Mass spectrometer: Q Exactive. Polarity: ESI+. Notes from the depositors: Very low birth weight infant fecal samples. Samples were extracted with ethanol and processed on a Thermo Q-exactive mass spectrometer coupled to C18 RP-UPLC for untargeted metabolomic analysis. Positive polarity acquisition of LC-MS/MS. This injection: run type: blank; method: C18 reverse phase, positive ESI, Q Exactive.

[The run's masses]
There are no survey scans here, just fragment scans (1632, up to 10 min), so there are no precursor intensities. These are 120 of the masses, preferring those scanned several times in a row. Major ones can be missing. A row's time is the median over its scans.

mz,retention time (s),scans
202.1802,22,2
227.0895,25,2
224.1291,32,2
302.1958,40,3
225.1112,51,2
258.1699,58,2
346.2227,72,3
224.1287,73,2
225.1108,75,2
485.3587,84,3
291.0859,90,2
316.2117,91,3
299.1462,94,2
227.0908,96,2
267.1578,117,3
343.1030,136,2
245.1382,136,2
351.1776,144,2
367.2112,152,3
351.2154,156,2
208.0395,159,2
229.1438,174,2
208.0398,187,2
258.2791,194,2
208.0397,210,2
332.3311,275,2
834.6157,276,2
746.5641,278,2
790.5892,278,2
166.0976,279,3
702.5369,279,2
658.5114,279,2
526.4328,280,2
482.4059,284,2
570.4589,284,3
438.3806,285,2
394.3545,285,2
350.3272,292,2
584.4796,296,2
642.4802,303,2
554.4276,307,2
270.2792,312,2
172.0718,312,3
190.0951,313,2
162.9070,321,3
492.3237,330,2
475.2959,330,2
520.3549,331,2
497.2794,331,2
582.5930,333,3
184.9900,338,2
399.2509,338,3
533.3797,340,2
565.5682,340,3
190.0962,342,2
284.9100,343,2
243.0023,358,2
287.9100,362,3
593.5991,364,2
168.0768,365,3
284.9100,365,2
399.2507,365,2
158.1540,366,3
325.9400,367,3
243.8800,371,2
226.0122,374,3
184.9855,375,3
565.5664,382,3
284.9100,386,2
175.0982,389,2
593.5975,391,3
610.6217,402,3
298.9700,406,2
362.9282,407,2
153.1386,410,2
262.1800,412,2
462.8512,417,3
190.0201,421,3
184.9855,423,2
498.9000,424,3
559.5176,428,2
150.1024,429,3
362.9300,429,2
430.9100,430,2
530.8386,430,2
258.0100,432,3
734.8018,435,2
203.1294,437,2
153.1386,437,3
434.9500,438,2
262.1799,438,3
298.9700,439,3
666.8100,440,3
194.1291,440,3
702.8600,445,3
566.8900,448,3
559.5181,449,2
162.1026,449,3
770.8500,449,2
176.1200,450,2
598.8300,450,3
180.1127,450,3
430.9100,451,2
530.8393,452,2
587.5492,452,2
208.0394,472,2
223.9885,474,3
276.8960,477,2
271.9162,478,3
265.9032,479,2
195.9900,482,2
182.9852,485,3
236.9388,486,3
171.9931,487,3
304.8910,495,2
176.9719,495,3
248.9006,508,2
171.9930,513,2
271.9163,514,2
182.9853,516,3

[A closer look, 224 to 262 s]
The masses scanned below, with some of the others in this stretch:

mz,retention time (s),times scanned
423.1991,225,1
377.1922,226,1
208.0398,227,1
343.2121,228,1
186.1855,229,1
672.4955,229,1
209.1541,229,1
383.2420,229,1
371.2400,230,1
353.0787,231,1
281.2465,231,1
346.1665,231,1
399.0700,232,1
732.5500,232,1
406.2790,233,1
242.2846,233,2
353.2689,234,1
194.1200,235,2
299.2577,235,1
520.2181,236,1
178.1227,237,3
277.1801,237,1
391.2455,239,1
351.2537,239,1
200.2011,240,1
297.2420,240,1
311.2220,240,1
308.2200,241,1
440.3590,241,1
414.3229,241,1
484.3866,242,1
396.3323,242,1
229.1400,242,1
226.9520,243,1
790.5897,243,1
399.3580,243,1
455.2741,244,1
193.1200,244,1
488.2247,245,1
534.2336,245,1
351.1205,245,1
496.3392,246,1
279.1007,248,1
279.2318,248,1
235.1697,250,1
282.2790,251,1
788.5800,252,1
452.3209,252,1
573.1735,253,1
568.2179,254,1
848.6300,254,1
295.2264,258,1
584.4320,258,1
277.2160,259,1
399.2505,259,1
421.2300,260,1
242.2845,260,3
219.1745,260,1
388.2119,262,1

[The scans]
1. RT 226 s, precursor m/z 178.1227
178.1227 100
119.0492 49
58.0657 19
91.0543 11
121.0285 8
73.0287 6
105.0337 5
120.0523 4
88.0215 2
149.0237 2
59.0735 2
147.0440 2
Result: The ion is C11H16NO+. Estimated probability 1.00.
Possible structures for C11H16NO [M]+ (probability):
trimethyl(phenacyl)azanium, C[N+](C)(C)CC(=O)c1ccccc1 0.37
(2-formylphenyl)methyl-trimethylazanium, C[N+](C)(C)Cc1ccccc1C=O 0.06
(3-formylphenyl)methyl-trimethylazanium, C[N+](C)(C)Cc1cccc(C=O)c1 0.05
other 0.52
Annotated peaks:
m/z 178.1227 C11H16NO+ precursor
m/z 119.0492 C8H7O+ loss of C3H9N
m/z 105.0337 C7H5O+ loss of C4H11N
m/z 91.0543 C7H7+ loss of C4H9NO
m/z 58.0657 C3H8N+

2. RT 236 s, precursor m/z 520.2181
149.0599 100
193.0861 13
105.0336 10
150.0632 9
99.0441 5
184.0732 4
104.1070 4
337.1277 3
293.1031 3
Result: Likely formula C26H30O10 ([M+NH4]+, ion C26H34NO10+). Estimated probability 0.97. Class: Benzene and substituted derivatives.
Possible structures for C26H30O10 [M+NH4]+ (probability):
O=C(CCC(=O)OCCOCCOC(=O)c1ccccc1)OCCOCCOC(=O)c1ccccc1 (in silico) 0.23
other 0.77
Annotated peaks:
m/z 193.0861 C11H13O3+
m/z 149.0599 C9H9O2+
m/z 105.0336 C7H5O+
m/z 99.0441 C5H7O2+

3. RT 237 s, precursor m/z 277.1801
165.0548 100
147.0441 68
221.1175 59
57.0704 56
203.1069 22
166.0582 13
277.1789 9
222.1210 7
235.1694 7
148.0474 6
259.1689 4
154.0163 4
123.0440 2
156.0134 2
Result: The ion is C17H25O3+. Estimated probability 1.00. Class: Cinnamic acids and derivatives.
Annotated peaks:
m/z 277.1789 C17H25O3+ precursor
m/z 259.1689 C17H23O2+ loss of H2O
m/z 235.1694 C15H23O2+ loss of C2H2O
m/z 221.1175 C13H17O3+ loss of C4H8
m/z 203.1069 C13H15O2+ loss of C4H10O
m/z 165.0548 C9H9O3+
m/z 147.0441 C9H7O2+
m/z 57.0704 C4H9+

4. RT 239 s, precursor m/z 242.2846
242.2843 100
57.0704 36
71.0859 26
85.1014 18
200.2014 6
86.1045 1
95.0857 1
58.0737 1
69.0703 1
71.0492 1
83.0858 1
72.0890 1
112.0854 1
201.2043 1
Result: The ion is C16H36N+. Estimated probability 1.00. Class: Organonitrogen compounds.
Annotated peaks:
m/z 242.2843 C16H36N+ precursor
m/z 85.1014 C6H13+
m/z 71.0859 C5H11+
m/z 57.0704 C4H9+

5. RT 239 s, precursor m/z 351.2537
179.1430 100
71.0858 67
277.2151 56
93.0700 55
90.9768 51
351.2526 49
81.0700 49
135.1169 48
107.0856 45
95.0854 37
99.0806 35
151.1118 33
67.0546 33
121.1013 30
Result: The ion is C21H35O4+. Estimated probability 1.00.
Annotated peaks:
m/z 351.2526 C21H35O4+ precursor
m/z 277.2151 C18H29O2+ loss of C3H6O2
m/z 179.1430 C12H19O+
m/z 151.1118 C10H15O+
m/z 135.1169 C10H15+
m/z 121.1013 C9H13+
m/z 107.0856 C8H11+
m/z 99.0806 C6H11O+
m/z 95.0854 C7H11+
m/z 93.0700 C7H9+
m/z 81.0700 C6H9+
m/z 71.0858 C5H11+
m/z 67.0546 C5H7+

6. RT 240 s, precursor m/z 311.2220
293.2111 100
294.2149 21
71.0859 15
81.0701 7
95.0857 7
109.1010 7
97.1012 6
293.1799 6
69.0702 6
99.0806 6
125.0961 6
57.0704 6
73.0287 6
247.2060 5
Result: The ion is C18H31O4+. Estimated probability 0.99.
Annotated peaks:
m/z 293.2111 C18H29O3+ loss of H2O
m/z 247.2060 C17H27O+ loss of CH2O2 + H2O
m/z 125.0961 C8H13O+
m/z 109.1010 C8H13+
m/z 99.0806 C6H11O+
m/z 97.1012 C7H13+
m/z 95.0857 C7H11+
m/z 81.0701 C6H9+
m/z 73.0287 C3H5O2+
m/z 71.0859 C5H11+
m/z 69.0702 C5H9+
m/z 57.0704 C4H9+

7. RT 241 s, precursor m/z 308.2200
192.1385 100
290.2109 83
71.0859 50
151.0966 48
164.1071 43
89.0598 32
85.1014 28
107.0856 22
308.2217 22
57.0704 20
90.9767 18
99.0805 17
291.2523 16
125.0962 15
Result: Likely formula C18H29NO3 ([M+H]+, ion C18H30NO3+). Estimated probability 0.91.
Annotated peaks:
m/z 308.2217 C18H30NO3+ precursor
m/z 290.2109 C18H28NO2+ loss of H2O
m/z 192.1385 C12H18NO+
m/z 164.1071 C10H14NO+
m/z 125.0962 C8H13O+
m/z 107.0856 C8H11+
m/z 99.0805 C6H11O+
m/z 85.1014 C6H13+
m/z 71.0859 C5H11+
m/z 57.0704 C4H9+

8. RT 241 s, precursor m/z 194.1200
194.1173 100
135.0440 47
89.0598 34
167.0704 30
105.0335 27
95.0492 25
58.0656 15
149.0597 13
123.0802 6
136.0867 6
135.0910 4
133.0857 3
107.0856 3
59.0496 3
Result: Likely formula C11H15NO2 ([M+H]+, ion C11H16NO2+). Estimated probability 0.84.
Annotated peaks:
m/z 194.1173 C11H16NO2+ precursor
m/z 149.0597 C9H9O2+ loss of C2H7N
m/z 135.0440 C8H7O2+ loss of C3H9N
m/z 123.0802 C8H11O+ loss of C3H5NO
m/z 107.0856 C8H11+ loss of C3H5NO2
m/z 105.0335 C7H5O+ loss of C4H11NO
m/z 95.0492 C6H7O+ loss of C5H9NO
m/z 59.0496 C3H7O+
m/z 58.0656 C3H8N+

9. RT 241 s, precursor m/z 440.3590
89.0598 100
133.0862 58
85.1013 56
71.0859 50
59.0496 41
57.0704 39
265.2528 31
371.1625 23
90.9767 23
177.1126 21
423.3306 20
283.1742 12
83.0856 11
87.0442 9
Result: [M+NH4]+ of C22H46O7; a weak lead is CCCCCCCCCCOCCOCCOCCOCCOCCOCCO or something close to it. Estimated probability 0.59. Class: Organooxygen compounds.
Annotated peaks:
m/z 423.3306 C22H47O7+ loss of NH3
m/z 283.1742 C12H27O7+
m/z 177.1126 C8H17O4+
m/z 133.0862 C6H13O3+
m/z 89.0598 C4H9O2+
m/z 87.0442 C4H7O2+
m/z 85.1013 C6H13+
m/z 83.0856 C6H11+
m/z 71.0859 C5H11+
m/z 59.0496 C3H7O+
m/z 57.0704 C4H9+

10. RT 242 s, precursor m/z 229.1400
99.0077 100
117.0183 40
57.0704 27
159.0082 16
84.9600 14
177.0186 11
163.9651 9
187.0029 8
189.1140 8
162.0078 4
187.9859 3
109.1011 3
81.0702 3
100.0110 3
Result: By mass alone: 57.0704 C4H9+.

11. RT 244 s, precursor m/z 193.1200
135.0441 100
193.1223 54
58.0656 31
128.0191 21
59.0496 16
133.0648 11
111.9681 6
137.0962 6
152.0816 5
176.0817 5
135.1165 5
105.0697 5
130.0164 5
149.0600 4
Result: By mass alone: 152.0816 C7H10N3O+, 59.0496 C3H7O+, 58.0656 C3H8N+.

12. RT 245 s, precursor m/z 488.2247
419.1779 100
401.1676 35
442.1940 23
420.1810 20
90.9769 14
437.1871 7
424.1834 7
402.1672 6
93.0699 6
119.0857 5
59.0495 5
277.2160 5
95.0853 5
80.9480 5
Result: By mass alone: 119.0857 C9H11+, 93.0699 C7H9+.

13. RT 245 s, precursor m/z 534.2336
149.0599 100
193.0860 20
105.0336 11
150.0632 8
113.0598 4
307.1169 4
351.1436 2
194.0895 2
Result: Likely formula C27H32O10 ([M+NH4]+, ion C27H36NO10+). Estimated probability 0.97. Class: Benzene and substituted derivatives.
Possible structures for C27H32O10 [M+NH4]+ (probability):
O=C(CCCC(=O)OCCOCCOC(=O)c1ccccc1)OCCOCCOC(=O)c1ccccc1 (in silico) 0.20
other 0.80
Annotated peaks:
m/z 193.0860 C11H13O3+
m/z 149.0599 C9H9O2+
m/z 105.0336 C7H5O+

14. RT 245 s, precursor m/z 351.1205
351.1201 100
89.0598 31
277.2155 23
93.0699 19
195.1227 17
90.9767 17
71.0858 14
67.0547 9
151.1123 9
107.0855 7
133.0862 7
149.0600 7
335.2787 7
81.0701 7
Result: Tentatively 2-(2-benzoyloxyethoxy)ethyl 4-methylbenzoate, Cc1ccc(C(=O)OCCOCCOC(=O)c2ccccc2)cc1 (C19H20O5, [M+Na]+). Another ion of the same compound would help confirm this. Estimated probability 0.54.
Annotated peaks:
m/z 351.1201 C19H20NaO5+ precursor
m/z 151.1123 C10H15O+
m/z 149.0600 C9H9O2+
m/z 107.0855 C8H11+
m/z 93.0699 C7H9+
m/z 81.0701 C6H9+
m/z 71.0858 C5H11+
m/z 67.0547 C5H7+

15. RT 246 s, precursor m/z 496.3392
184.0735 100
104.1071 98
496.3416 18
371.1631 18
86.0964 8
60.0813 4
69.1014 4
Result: Fragments are those of a lysophosphatidylcholine. Mass fits LPC 16:0, C24H50NO7P, as [M+H]+. The spectrum gives chain length, not branching or attachment site.
Annotated peaks:
m/z 496.3416 C24H51NO7P+ precursor
m/z 184.0735 C5H15NO4P+
m/z 104.1071 C5H14NO+
m/z 86.0964 C5H12N+
m/z 60.0813 C3H10N+

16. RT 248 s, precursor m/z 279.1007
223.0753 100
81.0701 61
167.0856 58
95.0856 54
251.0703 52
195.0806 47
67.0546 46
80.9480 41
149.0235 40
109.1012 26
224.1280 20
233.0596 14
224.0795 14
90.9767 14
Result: Likely formula C18H14O3 ([M+H]+, ion C18H15O3+). Estimated probability 0.82.
Possible structures for C18H14O3 [M+H]+ (probability):
2-ethoxy-3-phenylnaphthalene-1,4-dione, CCOC1=C(c2ccccc2)C(=O)c2ccccc2C1=O 0.35
2-ethoxy-6-phenylnaphthalene-1,4-dione, CCOC1=CC(=O)c2cc(-c3ccccc3)ccc2C1=O 0.05
other 0.60
Annotated peaks:
m/z 251.0703 C16H11O3+ loss of C2H4
m/z 233.0596 C16H9O2+ loss of C2H6O
m/z 223.0753 C15H11O2+ loss of C3H4O
m/z 195.0806 C14H11O+ loss of C4H4O2
m/z 167.0856 C13H11+
m/z 149.0235 C8H5O3+
m/z 81.0701 C6H9+
m/z 67.0546 C5H7+

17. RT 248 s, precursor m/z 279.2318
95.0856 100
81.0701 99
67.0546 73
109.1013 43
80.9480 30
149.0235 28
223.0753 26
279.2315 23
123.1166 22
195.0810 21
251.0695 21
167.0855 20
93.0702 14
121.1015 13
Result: The ion is C18H31O2+. Estimated probability 1.00. Class: Fatty Acyls.
Annotated peaks:
m/z 279.2315 C18H31O2+ precursor
m/z 123.1166 C9H15+
m/z 121.1015 C9H13+
m/z 109.1013 C8H13+
m/z 95.0856 C7H11+
m/z 93.0702 C7H9+
m/z 81.0701 C6H9+
m/z 67.0546 C5H7+

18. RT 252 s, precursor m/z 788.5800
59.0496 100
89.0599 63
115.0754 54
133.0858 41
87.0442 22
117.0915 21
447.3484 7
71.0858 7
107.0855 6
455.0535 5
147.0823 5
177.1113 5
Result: By mass alone: 117.0915 C6H13O2+, 107.0855 C8H11+, 89.0599 C4H9O2+, 87.0442 C4H7O2+, 71.0858 C5H11+, 59.0496 C3H7O+. Possible markers: 89.0599 (polyethylene glycol unit).

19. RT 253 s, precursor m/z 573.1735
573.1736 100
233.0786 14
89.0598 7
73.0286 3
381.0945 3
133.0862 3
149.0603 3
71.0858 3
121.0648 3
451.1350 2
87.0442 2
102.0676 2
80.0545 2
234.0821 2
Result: Likely formula C30H30O10 ([M+Na]+, ion C30H30NaO10+). Another ion of the same compound would help confirm this. Estimated probability 0.92.
Annotated peaks:
m/z 573.1736 C30H30NaO10+ precursor
m/z 451.1350 C23H24NaO8+
m/z 381.0945 C19H18NaO7+
m/z 233.0786 C11H14NaO4+
m/z 149.0603 C9H9O2+
m/z 133.0862 C6H13O3+
m/z 121.0648 C8H9O+
m/z 89.0598 C4H9O2+
m/z 87.0442 C4H7O2+
m/z 73.0286 C3H5O2+
m/z 71.0858 C5H11+

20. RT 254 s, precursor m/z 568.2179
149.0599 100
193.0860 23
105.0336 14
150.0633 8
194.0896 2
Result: Appears at about the same time as scan 19, and together they fit one molecule, C30H30O10, as [M+Na]+ there and [M+NH4]+ here. That would make the ion C30H34NO10+.
Possible structures for C30H30O10 [M+NH4]+ (probability):
O=C(OCCOCCOC(=O)c1ccccc1C(=O)OCCOCCOC(=O)c1ccccc1)c1ccccc1 (in silico) 0.19
other 0.81
Annotated peaks:
m/z 193.0860 C11H13O3+
m/z 149.0599 C9H9O2+
m/z 105.0336 C7H5O+

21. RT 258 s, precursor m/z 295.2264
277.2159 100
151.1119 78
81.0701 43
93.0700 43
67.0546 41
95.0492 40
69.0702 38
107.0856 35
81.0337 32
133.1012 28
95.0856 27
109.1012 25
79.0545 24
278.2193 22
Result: A weak lead: FA 18:3;O, C18H30O3, [M+H]+. Estimated probability 0.56.
Annotated peaks:
m/z 277.2159 C18H29O2+ loss of H2O
m/z 151.1119 C10H15O+
m/z 133.1012 C10H13+
m/z 109.1012 C8H13+
m/z 107.0856 C8H11+
m/z 95.0856 C7H11+
m/z 95.0492 C6H7O+
m/z 93.0700 C7H9+
m/z 81.0701 C6H9+
m/z 81.0337 C5H5O+
m/z 79.0545 C6H7+
m/z 69.0702 C5H9+
m/z 67.0546 C5H7+

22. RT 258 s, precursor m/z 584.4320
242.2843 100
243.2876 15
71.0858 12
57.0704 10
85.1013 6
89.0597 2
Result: Ranked ion formulas (unconfirmed): C36H58NO5+, score 0.54. Under C36H58NO5+: fragments: 242.2843 C16H36N+, 85.1013 C6H13+, 71.0858 C5H11+, 57.0704 C4H9+.

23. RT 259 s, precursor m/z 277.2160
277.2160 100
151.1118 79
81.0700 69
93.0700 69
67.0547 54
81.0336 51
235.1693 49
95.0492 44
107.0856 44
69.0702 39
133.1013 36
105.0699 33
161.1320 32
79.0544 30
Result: Appears at about the same time as scan 21, and together they fit one molecule, C18H30O3, as [M+H]+ there and [M+H-H2O]+ here. The ion is then C18H29O2+.
Annotated peaks:
m/z 277.2160 C18H29O2+ precursor
m/z 235.1693 C15H23O2+ loss of C3H6
m/z 161.1320 C12H17+
m/z 151.1118 C10H15O+
m/z 133.1013 C10H13+
m/z 107.0856 C8H11+
m/z 105.0699 C8H9+
m/z 95.0492 C6H7O+
m/z 93.0700 C7H9+
m/z 81.0700 C6H9+
m/z 81.0336 C5H5O+
m/z 79.0544 C6H7+
m/z 69.0702 C5H9+
m/z 67.0547 C5H7+

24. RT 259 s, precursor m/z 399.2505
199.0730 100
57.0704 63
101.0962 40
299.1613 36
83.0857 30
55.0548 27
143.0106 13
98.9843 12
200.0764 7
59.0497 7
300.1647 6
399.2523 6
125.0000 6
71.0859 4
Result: C18H39O7P, seen as [M+H]+; assigned to Tri(butoxyethyl)phosphate, CCCCOCCOP(=O)(OCCOCCCC)OCCOCCCC. Estimated probability 0.97. Class: Organic phosphoric acids and derivatives.
Possible structures for C18H39O7P [M+H]+ (probability):
Tri(butoxyethyl)phosphate, CCCCOCCOP(=O)(OCCOCCCC)OCCOCCCC 0.97
other 0.03
Annotated peaks:
m/z 399.2523 C18H40O7P+ precursor
m/z 299.1613 C12H28O6P+
m/z 199.0730 C6H16O5P+
m/z 143.0106 C2H8O5P+
m/z 125.0000 C2H6O4P+
m/z 101.0962 C6H13O+
m/z 98.9843 H4O4P+
m/z 83.0857 C6H11+
m/z 59.0497 C3H7O+
m/z 57.0704 C4H9+
m/z 55.0548 C4H7+

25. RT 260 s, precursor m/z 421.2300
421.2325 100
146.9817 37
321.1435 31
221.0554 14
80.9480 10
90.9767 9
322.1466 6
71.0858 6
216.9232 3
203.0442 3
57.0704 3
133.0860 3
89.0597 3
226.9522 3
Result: Elutes with scan 24, and together they fit one molecule, C18H39O7P, as [M+H]+ there and [M+Na]+ here. The ion is then C18H39NaO7P+.
Possible structures for C18H39O7P [M+Na]+ (probability):
Tri(butoxyethyl)phosphate, CCCCOCCOP(=O)(OCCOCCCC)OCCOCCCC 0.16
other 0.84
Annotated peaks:
m/z 421.2325 C18H39NaO7P+ precursor
m/z 321.1435 C12H27NaO6P+
m/z 221.0554 C6H15NaO5P+
m/z 203.0442 C6H13NaO4P+
m/z 146.9817 C2H5NaO4P+
m/z 133.0860 C6H13O3+
m/z 89.0597 C4H9O2+
m/z 71.0858 C5H11+
m/z 57.0704 C4H9+

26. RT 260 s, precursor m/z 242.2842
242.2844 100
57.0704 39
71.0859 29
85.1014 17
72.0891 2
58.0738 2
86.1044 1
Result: The ion is C16H36N+. Estimated probability 1.00. Class: Organonitrogen compounds.
Annotated peaks:
m/z 242.2844 C16H36N+ precursor
m/z 85.1014 C6H13+
m/z 71.0859 C5H11+
m/z 57.0704 C4H9+

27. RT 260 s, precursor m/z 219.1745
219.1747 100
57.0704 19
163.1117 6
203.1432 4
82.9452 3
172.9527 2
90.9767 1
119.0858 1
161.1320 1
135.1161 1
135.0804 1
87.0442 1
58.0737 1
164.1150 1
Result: Likely formula C15H22O ([M+H]+, ion C15H23O+). Estimated probability 0.96.
Possible structures (probability):
3,5-Di-tert-butylbenzaldehyde, CC(C)(C)c1cc(C=O)cc(C(C)(C)C)c1 as [M+H]+ 0.37
3,5-Di-tert-butyl-4-hydroxybenzyl alcohol, CC(C)(C)c1cc(CO)cc(C(C)(C)C)c1O as [M+H-H2O]+ 0.05
other 0.58
Annotated peaks:
m/z 219.1747 C15H23O+ precursor
m/z 203.1432 C14H19O+ loss of CH4
m/z 163.1117 C11H15O+ loss of C4H8
m/z 161.1320 C12H17+ loss of C3H6O
m/z 135.1161 C10H15+ loss of C5H8O
m/z 135.0804 C9H11O+ loss of C6H12
m/z 119.0858 C9H11+
m/z 57.0704 C4H9+

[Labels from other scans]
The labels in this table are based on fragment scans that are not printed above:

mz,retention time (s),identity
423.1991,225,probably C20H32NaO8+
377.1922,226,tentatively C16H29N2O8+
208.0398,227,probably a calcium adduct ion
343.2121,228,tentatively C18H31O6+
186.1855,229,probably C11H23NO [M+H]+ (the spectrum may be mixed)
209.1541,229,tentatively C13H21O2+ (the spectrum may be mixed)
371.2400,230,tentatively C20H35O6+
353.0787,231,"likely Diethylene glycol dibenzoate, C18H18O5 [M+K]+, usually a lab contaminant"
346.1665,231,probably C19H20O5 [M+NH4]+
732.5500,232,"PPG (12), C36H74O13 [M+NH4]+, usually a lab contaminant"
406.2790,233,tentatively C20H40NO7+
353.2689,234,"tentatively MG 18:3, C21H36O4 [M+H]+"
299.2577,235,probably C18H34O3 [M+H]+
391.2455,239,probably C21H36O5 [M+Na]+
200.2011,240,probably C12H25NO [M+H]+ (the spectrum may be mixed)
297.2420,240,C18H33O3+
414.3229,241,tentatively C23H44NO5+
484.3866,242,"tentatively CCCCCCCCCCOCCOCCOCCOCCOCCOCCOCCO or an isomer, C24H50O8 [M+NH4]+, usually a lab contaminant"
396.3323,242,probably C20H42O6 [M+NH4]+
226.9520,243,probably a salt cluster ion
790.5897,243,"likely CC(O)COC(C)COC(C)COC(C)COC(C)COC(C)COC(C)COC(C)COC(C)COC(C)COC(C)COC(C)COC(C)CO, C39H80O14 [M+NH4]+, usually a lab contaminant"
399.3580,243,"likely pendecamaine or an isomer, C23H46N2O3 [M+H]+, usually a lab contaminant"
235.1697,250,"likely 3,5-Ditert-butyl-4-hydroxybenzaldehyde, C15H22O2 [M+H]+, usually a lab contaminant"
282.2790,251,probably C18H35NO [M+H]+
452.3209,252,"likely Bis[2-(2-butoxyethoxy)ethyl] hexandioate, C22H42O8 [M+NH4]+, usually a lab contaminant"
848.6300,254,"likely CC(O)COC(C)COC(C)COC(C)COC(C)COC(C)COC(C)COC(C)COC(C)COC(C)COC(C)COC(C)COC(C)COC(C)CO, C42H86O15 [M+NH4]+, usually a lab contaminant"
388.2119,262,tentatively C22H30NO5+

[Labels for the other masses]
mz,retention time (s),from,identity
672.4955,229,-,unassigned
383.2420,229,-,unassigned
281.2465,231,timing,probably [M+H-H2O]+ of the molecule that gives 299.2577 (C18H34O3)
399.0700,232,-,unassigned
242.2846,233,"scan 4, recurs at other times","C16H36N+ (perhaps background, or a peak's tail)"
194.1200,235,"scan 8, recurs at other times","probably C11H15NO2 [M+H]+ (perhaps background, or a peak's tail)"
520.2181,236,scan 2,probably C26H30O10 [M+NH4]+
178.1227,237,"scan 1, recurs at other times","C11H16NO+ (perhaps background, or a peak's tail)"
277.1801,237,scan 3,C17H25O3+
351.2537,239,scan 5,C21H35O4+
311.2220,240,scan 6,C18H31O4+
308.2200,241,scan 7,probably C18H29NO3 [M+H]+
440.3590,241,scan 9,"tentatively CCCCCCCCCCOCCOCCOCCOCCOCCOCCO or an isomer, C22H46O7 [M+NH4]+, usually a lab contaminant"
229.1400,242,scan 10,unassigned
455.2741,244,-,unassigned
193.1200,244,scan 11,unassigned
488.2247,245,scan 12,unassigned
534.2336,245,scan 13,probably C27H32O10 [M+NH4]+
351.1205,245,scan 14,"tentatively 2-(2-benzoyloxyethoxy)ethyl 4-methylbenzoate, C19H20O5 [M+Na]+, usually a lab contaminant"
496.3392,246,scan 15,"LPC 16:0, C24H50NO7P [M+H]+"
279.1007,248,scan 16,probably C18H14O3 [M+H]+
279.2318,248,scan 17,C18H31O2+
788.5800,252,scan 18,unassigned
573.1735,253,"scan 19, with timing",probably [M+Na]+ of the molecule that gives 568.2179 (C30H30O10)
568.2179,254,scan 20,probably C30H30O10 [M+NH4]+
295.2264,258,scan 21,"tentatively FA 18:3;O, C18H30O3 [M+H]+"
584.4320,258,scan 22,unassigned
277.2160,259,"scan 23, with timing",probably [M+H-H2O]+ of the molecule that gives 295.2264 (tentatively FA 18:3;O)
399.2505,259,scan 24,"Tri(butoxyethyl)phosphate, C18H39O7P [M+H]+, usually a lab contaminant"
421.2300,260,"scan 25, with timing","probably [M+Na]+ of the molecule that gives 399.2505 (Tri(butoxyethyl)phosphate), usually a lab contaminant"
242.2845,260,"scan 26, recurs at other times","C16H36N+ (perhaps background, or a peak's tail)"
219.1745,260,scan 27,probably C15H22O [M+H]+

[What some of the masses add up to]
- At 235 s, 2 masses probably come from one molecule, C18H34O3: 299.2577 [M+H]+ and 281.2465 [M+H-H2O]+.
- At 254 s, 2 masses probably come from one molecule, C30H30O10: 568.2179 [M+NH4]+ and 573.1735 [M+Na]+.
- At 258 s, 2 masses probably come from one molecule, tentatively FA 18:3;O (C18H30O3): 295.2264 [M+H]+ and 277.2160 [M+H-H2O]+.
- At 259 s, 2 masses probably come from one molecule, Tri(butoxyethyl)phosphate (C18H39O7P), usually a lab contaminant: 399.2505 [M+H]+ and 421.2300 [M+Na]+.